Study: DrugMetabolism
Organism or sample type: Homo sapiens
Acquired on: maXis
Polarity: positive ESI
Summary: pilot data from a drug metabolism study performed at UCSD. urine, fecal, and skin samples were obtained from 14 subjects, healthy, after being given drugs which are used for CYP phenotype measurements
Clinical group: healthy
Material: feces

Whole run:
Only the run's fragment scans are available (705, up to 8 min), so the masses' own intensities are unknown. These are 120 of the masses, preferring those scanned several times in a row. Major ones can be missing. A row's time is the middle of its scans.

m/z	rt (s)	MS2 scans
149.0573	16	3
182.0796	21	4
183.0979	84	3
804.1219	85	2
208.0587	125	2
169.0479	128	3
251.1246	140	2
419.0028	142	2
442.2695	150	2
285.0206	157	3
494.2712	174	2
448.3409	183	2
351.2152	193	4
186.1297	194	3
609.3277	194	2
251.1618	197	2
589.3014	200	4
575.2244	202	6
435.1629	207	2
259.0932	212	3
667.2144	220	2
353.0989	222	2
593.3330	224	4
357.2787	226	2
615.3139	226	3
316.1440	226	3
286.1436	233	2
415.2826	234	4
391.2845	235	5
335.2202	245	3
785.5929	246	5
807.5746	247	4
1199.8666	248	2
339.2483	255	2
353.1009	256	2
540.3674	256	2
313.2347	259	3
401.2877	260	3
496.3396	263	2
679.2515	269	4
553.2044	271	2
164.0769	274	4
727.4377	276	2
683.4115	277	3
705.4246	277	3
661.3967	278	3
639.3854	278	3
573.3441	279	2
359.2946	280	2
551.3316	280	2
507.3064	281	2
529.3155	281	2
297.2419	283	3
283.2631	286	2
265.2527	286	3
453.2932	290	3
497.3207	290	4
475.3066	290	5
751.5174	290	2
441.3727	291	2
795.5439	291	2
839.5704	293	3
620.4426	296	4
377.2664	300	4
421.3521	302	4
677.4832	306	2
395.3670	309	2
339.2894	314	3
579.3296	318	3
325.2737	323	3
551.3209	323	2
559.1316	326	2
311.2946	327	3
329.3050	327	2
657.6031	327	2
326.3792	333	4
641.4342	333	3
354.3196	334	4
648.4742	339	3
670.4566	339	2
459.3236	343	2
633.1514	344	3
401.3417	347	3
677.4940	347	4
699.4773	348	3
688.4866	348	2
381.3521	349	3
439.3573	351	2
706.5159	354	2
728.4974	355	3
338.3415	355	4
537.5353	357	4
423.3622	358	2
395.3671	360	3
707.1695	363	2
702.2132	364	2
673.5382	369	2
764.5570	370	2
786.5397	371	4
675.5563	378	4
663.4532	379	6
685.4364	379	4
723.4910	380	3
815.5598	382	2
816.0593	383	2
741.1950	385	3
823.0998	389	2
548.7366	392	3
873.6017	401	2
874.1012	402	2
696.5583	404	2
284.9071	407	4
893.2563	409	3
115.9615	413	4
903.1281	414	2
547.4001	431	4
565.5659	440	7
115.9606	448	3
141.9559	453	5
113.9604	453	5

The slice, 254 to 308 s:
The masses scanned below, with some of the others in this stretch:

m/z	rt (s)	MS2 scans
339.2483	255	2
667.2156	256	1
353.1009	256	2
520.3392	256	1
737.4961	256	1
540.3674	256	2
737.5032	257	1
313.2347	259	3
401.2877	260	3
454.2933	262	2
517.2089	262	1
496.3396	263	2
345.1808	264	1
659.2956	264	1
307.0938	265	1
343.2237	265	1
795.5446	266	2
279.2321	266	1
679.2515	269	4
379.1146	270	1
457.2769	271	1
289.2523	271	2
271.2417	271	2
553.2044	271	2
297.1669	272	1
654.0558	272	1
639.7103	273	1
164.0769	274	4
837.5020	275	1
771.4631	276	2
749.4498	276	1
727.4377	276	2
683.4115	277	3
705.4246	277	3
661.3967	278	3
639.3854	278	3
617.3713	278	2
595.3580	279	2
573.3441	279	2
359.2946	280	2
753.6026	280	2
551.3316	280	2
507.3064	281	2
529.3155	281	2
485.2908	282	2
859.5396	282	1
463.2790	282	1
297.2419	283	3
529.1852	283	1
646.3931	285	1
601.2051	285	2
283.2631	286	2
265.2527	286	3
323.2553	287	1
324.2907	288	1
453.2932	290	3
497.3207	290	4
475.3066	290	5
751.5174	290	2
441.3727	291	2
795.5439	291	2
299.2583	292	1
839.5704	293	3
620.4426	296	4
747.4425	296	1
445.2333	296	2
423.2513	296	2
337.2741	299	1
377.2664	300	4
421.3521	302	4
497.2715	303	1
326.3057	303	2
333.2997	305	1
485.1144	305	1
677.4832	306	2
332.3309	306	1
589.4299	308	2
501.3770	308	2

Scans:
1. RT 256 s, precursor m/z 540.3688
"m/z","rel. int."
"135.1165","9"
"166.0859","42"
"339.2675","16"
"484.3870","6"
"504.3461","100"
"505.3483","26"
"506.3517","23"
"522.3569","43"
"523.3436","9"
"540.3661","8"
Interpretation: Likely formula C33H49NO5 ([M+H]+, ion C33H50NO5+).
Chance of each structure for C33H49NO5 [M+H]+:
- Phe-DCA, CC(CCC(=O)NC(Cc1ccccc1)C(=O)O)C1CCC2C3CCC4CC(O)CCC4(C)C3CC(O)C12C 4%
- Phenylalanine conjugated chenodeoxycholic acid, CC(CCC(=O)NC(Cc1ccccc1)C(=O)O)C1CCC2C3C(O)CC4CC(O)CCC4(C)C3CCC12C 4%
- COC(=O)C(NC(=O)CCC(C)C1CCC2C3CCC4CC(O)CCC4(C)C3CC(O)C12C)c1ccccc1 3%
- something else 89%

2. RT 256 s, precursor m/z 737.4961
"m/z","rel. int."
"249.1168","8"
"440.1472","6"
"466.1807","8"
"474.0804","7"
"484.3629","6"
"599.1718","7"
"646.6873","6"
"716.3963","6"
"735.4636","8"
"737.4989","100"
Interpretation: Best ion formula, uncertain: C36H74NaO13+. Another ion of the same compound would help confirm this.

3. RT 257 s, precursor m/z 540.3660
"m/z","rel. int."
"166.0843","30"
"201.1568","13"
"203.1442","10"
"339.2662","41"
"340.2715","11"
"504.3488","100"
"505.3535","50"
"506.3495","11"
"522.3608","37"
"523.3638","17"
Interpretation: Likely formula C33H49NO5 ([M+H]+, ion C33H50NO5+). Likely class: Steroids and steroid derivatives.

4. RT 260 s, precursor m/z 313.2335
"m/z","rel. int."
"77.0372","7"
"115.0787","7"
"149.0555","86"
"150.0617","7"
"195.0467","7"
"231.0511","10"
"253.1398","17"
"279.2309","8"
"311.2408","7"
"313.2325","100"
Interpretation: The ion is C18H33O4+. A better scan would help confirm this. Much of the strong signal is not assigned to this ion.

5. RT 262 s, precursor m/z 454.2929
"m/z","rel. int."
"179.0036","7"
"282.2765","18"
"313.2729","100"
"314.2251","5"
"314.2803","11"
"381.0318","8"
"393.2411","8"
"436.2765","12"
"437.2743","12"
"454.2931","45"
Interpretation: [M+H]+ of LPE 16:0, C21H44NO7P (rule-based lipid annotation).

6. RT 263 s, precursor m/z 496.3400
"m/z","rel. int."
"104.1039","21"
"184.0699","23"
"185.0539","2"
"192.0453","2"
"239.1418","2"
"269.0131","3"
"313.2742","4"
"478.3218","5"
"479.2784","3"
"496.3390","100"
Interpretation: The ion is C24H51NO7P+.

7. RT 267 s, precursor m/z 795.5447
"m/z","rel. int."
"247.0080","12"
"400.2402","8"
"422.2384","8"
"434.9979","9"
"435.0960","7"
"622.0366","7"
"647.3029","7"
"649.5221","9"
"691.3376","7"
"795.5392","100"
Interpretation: The ion is C39H80NaO14+. Another ion of the same compound would help confirm this.

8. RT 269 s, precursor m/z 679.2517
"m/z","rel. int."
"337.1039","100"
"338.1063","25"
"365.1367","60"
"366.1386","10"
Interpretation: Ranked ion formulas (unconfirmed): C40H39O10+, score 0.14.

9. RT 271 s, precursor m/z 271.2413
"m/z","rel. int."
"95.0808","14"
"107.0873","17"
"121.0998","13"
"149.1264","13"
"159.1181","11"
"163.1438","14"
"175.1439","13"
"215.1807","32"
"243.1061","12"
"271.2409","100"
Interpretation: Best ion formula, uncertain: C20H31+.

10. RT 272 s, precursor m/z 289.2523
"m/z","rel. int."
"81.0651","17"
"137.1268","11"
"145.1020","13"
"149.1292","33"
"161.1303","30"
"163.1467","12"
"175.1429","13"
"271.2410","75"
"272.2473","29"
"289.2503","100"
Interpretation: Assigned ions: 271.2410 C20H31+, 163.1467 C12H19+, 161.1303 C12H17+, 145.1020 C11H13+. The ion is C20H33O+.
Chance of each structure for C20H32O [M+H]+:
- C=C1CCC2C3CCC4CC(O)CCC4(C)C3CCC12C 23%
- C=C1CC2C3CCC4CC(O)CCC4(C)C3CCC2(C)C1 3%
- C=C1CCC2CC3C(CCC4CC(O)CCC43C)CC12C 3%
- something else 71%

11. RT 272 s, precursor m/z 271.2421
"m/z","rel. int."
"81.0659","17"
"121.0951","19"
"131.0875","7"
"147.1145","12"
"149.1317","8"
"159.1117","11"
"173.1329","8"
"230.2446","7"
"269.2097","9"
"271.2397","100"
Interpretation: Best ion formula, uncertain: C20H31+. A better scan would help confirm this.

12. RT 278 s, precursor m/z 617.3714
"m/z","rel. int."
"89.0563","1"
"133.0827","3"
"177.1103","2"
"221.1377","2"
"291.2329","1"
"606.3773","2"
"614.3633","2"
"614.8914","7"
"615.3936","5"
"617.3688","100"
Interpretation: Best ion formula, uncertain: C28H57O14+. A better scan would help confirm this.

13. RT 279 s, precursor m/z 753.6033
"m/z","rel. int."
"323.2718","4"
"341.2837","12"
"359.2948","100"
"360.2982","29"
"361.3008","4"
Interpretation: The ion is C48H81O6+. Likely class: Steroids and steroid derivatives.

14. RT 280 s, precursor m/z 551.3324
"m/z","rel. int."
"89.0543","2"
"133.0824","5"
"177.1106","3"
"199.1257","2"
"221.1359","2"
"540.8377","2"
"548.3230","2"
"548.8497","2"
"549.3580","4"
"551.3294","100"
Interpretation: No annotation.

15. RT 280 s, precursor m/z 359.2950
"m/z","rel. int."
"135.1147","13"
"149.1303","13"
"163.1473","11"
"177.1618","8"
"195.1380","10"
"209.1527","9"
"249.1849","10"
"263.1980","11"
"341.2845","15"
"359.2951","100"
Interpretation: Assigned ions: 341.2845 C24H37O+, 135.1147 C10H15+. The ion is C24H39O2+. Likely class: Steroids and steroid derivatives.

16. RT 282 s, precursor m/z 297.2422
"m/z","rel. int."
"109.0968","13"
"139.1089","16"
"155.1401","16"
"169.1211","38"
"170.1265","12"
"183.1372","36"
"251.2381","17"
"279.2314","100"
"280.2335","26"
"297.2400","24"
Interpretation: Fragments: 279.2314 C18H31O2+, 251.2381 C17H31O+, 183.1372 C11H19O2+, 169.1211 C10H17O2+. Best ion formula, uncertain: C18H33O3+.

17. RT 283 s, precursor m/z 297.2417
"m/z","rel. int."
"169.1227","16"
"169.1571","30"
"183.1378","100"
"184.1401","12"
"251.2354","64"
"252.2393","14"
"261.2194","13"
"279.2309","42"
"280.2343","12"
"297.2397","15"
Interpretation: Likely formula C18H32O3 ([M+H]+, ion C18H33O3+).

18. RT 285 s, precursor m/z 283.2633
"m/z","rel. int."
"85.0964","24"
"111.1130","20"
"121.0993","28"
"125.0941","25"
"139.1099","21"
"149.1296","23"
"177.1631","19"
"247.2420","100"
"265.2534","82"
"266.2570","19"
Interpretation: The ion is C18H35O2+.

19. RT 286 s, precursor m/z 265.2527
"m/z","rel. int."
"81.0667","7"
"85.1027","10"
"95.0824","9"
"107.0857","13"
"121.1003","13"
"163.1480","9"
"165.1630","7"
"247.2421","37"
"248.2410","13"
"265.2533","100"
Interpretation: Precursor loses H2O to 247.2421. Small ions: 163.1480 C12H19+, 107.0857 C8H11+.

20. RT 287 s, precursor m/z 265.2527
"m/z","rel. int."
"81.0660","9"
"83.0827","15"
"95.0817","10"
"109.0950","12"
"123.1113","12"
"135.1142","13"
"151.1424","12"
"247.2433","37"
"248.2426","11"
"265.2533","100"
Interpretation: The ion is C18H33O+.

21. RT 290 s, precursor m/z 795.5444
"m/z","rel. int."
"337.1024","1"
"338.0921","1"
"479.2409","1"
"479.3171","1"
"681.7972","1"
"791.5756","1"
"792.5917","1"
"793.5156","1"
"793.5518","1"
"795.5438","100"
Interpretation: Best ion formula, uncertain: C39H80NaO14+. Another ion of the same compound would help confirm this.

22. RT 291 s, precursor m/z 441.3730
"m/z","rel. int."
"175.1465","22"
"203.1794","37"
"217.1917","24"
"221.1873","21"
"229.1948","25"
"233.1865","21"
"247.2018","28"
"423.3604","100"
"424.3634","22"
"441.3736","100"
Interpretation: The ion is C30H49O2+.

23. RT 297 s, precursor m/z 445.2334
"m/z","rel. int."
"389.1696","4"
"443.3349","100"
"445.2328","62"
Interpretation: Best ion formula, uncertain: C20H39NaO7P+. Much of the strong signal is not assigned to this ion.

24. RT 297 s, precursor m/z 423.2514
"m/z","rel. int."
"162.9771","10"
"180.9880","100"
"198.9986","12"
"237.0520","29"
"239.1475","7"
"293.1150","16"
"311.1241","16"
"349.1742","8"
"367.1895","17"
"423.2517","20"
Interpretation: Assigned product ions: 237.0520 C8H14O6P+, 180.9880 C4H6O6P+. [M+H]+ of C20H39O7P, probably dibutyl 2-dibutoxyphosphorylbutanedioate, CCCCOC(=O)CC(C(=O)OCCCC)P(=O)(OCCCC)OCCCC.
Chance of each structure for C20H39O7P [M+H]+:
- dibutyl 2-dibutoxyphosphorylbutanedioate, CCCCOC(=O)CC(C(=O)OCCCC)P(=O)(OCCCC)OCCCC 76%
- something else 24%

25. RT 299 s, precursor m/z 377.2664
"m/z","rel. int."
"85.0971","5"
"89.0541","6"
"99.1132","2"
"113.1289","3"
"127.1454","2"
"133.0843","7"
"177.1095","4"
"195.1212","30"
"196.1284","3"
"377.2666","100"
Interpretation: Best ion formula, uncertain: C23H37O4+. This spectrum alone may not be enough to confirm it.

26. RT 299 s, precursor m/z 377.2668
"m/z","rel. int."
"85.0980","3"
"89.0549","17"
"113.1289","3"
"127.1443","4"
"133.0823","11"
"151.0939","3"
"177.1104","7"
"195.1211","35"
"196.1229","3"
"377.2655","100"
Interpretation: Best ion formula, uncertain: C23H37O4+. This spectrum alone may not be enough to confirm it.

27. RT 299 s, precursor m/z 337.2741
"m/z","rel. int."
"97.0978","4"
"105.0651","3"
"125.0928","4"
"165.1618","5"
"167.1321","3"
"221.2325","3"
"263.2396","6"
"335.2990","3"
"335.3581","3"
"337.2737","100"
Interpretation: Best ion formula, uncertain: C21H37O3+.

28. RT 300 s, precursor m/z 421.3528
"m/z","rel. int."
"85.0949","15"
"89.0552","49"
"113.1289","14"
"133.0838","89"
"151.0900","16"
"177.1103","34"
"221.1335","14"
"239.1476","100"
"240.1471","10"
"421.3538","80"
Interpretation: Likely formula C23H48O6 ([M+H]+, ion C23H49O6+).
Chance of each structure for C23H48O6 [M+H]+:
- 2-[2-[2-[2-(2-tridecoxyethoxy)ethoxy]ethoxy]ethoxy]ethanol, CCCCCCCCCCCCCOCCOCCOCCOCCOCCO 46%
- CC(C)CC(C)CC(C)CC(C)COCCOCCOCCOCCOCCO 4%
- CC(C)CC(C)CCCC(C)CCOCCOCCOCCOCCOCCO 3%
- something else 47%

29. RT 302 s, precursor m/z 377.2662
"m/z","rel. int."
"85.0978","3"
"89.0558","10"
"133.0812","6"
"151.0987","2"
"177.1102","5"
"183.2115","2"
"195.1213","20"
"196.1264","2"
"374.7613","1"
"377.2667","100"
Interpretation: Best ion formula, uncertain: C23H37O4+. This spectrum alone may not be enough to confirm it.

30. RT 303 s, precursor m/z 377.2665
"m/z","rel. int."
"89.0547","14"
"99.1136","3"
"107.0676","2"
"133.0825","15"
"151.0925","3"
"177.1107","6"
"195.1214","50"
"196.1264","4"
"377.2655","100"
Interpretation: Best ion formula, uncertain: C23H37O4+. This spectrum alone may not be enough to confirm it.

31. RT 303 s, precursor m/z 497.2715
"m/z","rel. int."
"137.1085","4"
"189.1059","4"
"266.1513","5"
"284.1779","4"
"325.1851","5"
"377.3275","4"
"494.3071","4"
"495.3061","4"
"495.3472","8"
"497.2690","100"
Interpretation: The ion is C24H42NaO9+. Another ion of the same compound would help confirm this.

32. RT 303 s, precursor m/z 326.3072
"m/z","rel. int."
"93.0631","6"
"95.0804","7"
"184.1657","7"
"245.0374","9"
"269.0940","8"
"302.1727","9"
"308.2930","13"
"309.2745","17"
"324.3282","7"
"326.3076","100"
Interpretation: Best ion formula, uncertain: C20H40NO2+.

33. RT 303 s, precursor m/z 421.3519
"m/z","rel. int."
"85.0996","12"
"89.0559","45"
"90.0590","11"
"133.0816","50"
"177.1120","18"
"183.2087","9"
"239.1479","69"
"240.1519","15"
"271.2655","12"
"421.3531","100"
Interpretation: The ion is C23H49O6+. A better scan would help confirm this.

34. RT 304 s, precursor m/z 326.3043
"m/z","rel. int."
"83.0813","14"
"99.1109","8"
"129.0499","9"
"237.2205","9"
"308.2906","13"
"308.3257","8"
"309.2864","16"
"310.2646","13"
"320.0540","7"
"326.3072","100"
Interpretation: Assigned product ions: 308.2906 C20H38NO+, 237.2205 C16H29O+. Best ion formula, uncertain: C20H40NO2+.

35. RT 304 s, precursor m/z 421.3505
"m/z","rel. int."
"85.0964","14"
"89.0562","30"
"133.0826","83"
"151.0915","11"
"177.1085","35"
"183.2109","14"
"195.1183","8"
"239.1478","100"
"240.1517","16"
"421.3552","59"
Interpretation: Best ion formula, uncertain: C23H49O6+. A better scan would help confirm this. Much of the strong signal is not assigned to this ion.

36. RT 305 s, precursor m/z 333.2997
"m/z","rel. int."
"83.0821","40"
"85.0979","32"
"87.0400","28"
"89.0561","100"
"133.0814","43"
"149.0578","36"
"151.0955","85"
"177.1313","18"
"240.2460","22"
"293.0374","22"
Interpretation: Best ion formula, uncertain: C19H41O4+. A better scan would help confirm this.

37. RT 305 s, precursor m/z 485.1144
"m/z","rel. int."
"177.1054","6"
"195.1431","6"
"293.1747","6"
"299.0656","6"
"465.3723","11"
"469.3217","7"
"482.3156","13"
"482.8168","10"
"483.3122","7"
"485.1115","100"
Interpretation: Best ion formula, uncertain: C23H21F3N2NaO3S+. Another ion of the same compound would help confirm this.

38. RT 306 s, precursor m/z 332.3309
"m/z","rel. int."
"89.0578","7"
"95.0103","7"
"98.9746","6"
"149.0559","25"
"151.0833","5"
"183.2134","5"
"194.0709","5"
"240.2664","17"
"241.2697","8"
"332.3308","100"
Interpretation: Best ion formula, uncertain: C23H42N+.

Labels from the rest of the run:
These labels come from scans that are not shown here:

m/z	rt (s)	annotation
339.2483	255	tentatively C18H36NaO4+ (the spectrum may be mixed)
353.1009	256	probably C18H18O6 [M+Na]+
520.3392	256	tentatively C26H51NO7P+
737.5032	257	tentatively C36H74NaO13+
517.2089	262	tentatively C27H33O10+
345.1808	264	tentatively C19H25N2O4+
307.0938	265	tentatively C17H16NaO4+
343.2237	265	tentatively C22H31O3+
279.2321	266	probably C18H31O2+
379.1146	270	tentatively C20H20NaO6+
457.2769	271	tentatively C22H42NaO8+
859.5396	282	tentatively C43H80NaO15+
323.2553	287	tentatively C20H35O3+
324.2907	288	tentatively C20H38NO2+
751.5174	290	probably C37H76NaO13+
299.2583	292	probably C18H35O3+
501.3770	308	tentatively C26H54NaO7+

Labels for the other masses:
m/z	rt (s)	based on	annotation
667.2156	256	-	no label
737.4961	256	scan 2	tentatively C36H74NaO13+
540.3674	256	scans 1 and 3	probably C33H49NO5 [M+H]+
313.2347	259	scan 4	probably C18H33O4+ (the spectrum may be mixed)
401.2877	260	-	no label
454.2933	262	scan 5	LPE 16:0, C21H44NO7P [M+H]+
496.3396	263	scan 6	probably C24H51NO7P+
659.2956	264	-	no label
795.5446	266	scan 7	probably C39H80NaO14+
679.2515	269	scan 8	no label
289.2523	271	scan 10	C20H33O+
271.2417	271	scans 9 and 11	tentatively C20H31+
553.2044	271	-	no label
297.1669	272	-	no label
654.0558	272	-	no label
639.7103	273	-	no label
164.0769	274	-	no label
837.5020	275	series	likely an ethoxylated polymer, in a series with steps of C2H4O
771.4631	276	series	likely an ethoxylated polymer, in a series with steps of C2H4O
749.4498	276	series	likely an ethoxylated polymer, in a series with steps of C2H4O
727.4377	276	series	likely an ethoxylated polymer, in a series with steps of C2H4O
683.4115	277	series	likely an ethoxylated polymer, in a series with steps of C2H4O
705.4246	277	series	likely an ethoxylated polymer, in a series with steps of C2H4O
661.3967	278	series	likely an ethoxylated polymer, in a series with steps of C2H4O
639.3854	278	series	likely an ethoxylated polymer, in a series with steps of C2H4O
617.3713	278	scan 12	tentatively C28H57O14+, in a PEG-type series, so probably a contaminant
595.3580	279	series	likely an ethoxylated polymer, in a series with steps of C2H4O
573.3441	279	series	likely an ethoxylated polymer, in a series with steps of C2H4O
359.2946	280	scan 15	C24H39O2+
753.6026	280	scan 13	C48H81O6+
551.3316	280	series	likely an ethoxylated polymer, in a series with steps of C2H4O
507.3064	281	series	likely an ethoxylated polymer, in a series with steps of C2H4O
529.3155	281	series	likely an ethoxylated polymer, in a series with steps of C2H4O
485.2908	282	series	likely an ethoxylated polymer, in a series with steps of C2H4O
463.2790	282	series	likely an ethoxylated polymer, in a series with steps of C2H4O
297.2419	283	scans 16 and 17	probably C18H32O3 [M+H]+
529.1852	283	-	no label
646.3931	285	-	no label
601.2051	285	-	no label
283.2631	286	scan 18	C18H35O2+
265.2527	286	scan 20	probably C18H33O+
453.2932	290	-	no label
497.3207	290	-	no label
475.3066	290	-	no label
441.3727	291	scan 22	C30H49O2+
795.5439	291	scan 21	tentatively C39H80NaO14+
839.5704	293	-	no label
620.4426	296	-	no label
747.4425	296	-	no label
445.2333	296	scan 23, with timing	probably [M+Na]+ of the molecule that gives 423.2513 (likely dibutyl 2-dibutoxyphosphorylbutanedioate), usually a lab contaminant
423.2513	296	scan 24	likely dibutyl 2-dibutoxyphosphorylbutanedioate, C20H39O7P [M+H]+, usually a lab contaminant
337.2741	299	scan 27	tentatively C21H37O3+
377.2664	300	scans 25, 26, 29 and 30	tentatively C23H37O4+
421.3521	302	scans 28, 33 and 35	probably C23H48O6 [M+H]+
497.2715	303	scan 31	probably C24H42NaO9+
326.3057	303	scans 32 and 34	tentatively C20H40NO2+
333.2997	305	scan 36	tentatively C19H41O4+
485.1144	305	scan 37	tentatively C23H21F3N2NaO3S+
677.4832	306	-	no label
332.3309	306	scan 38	tentatively C23H42N+
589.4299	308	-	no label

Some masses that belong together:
- At 296 s, 2 masses probably come from one molecule, likely dibutyl 2-dibutoxyphosphorylbutanedioate (C20H39O7P), usually a lab contaminant: 423.2513 [M+H]+ and 445.2333 [M+Na]+.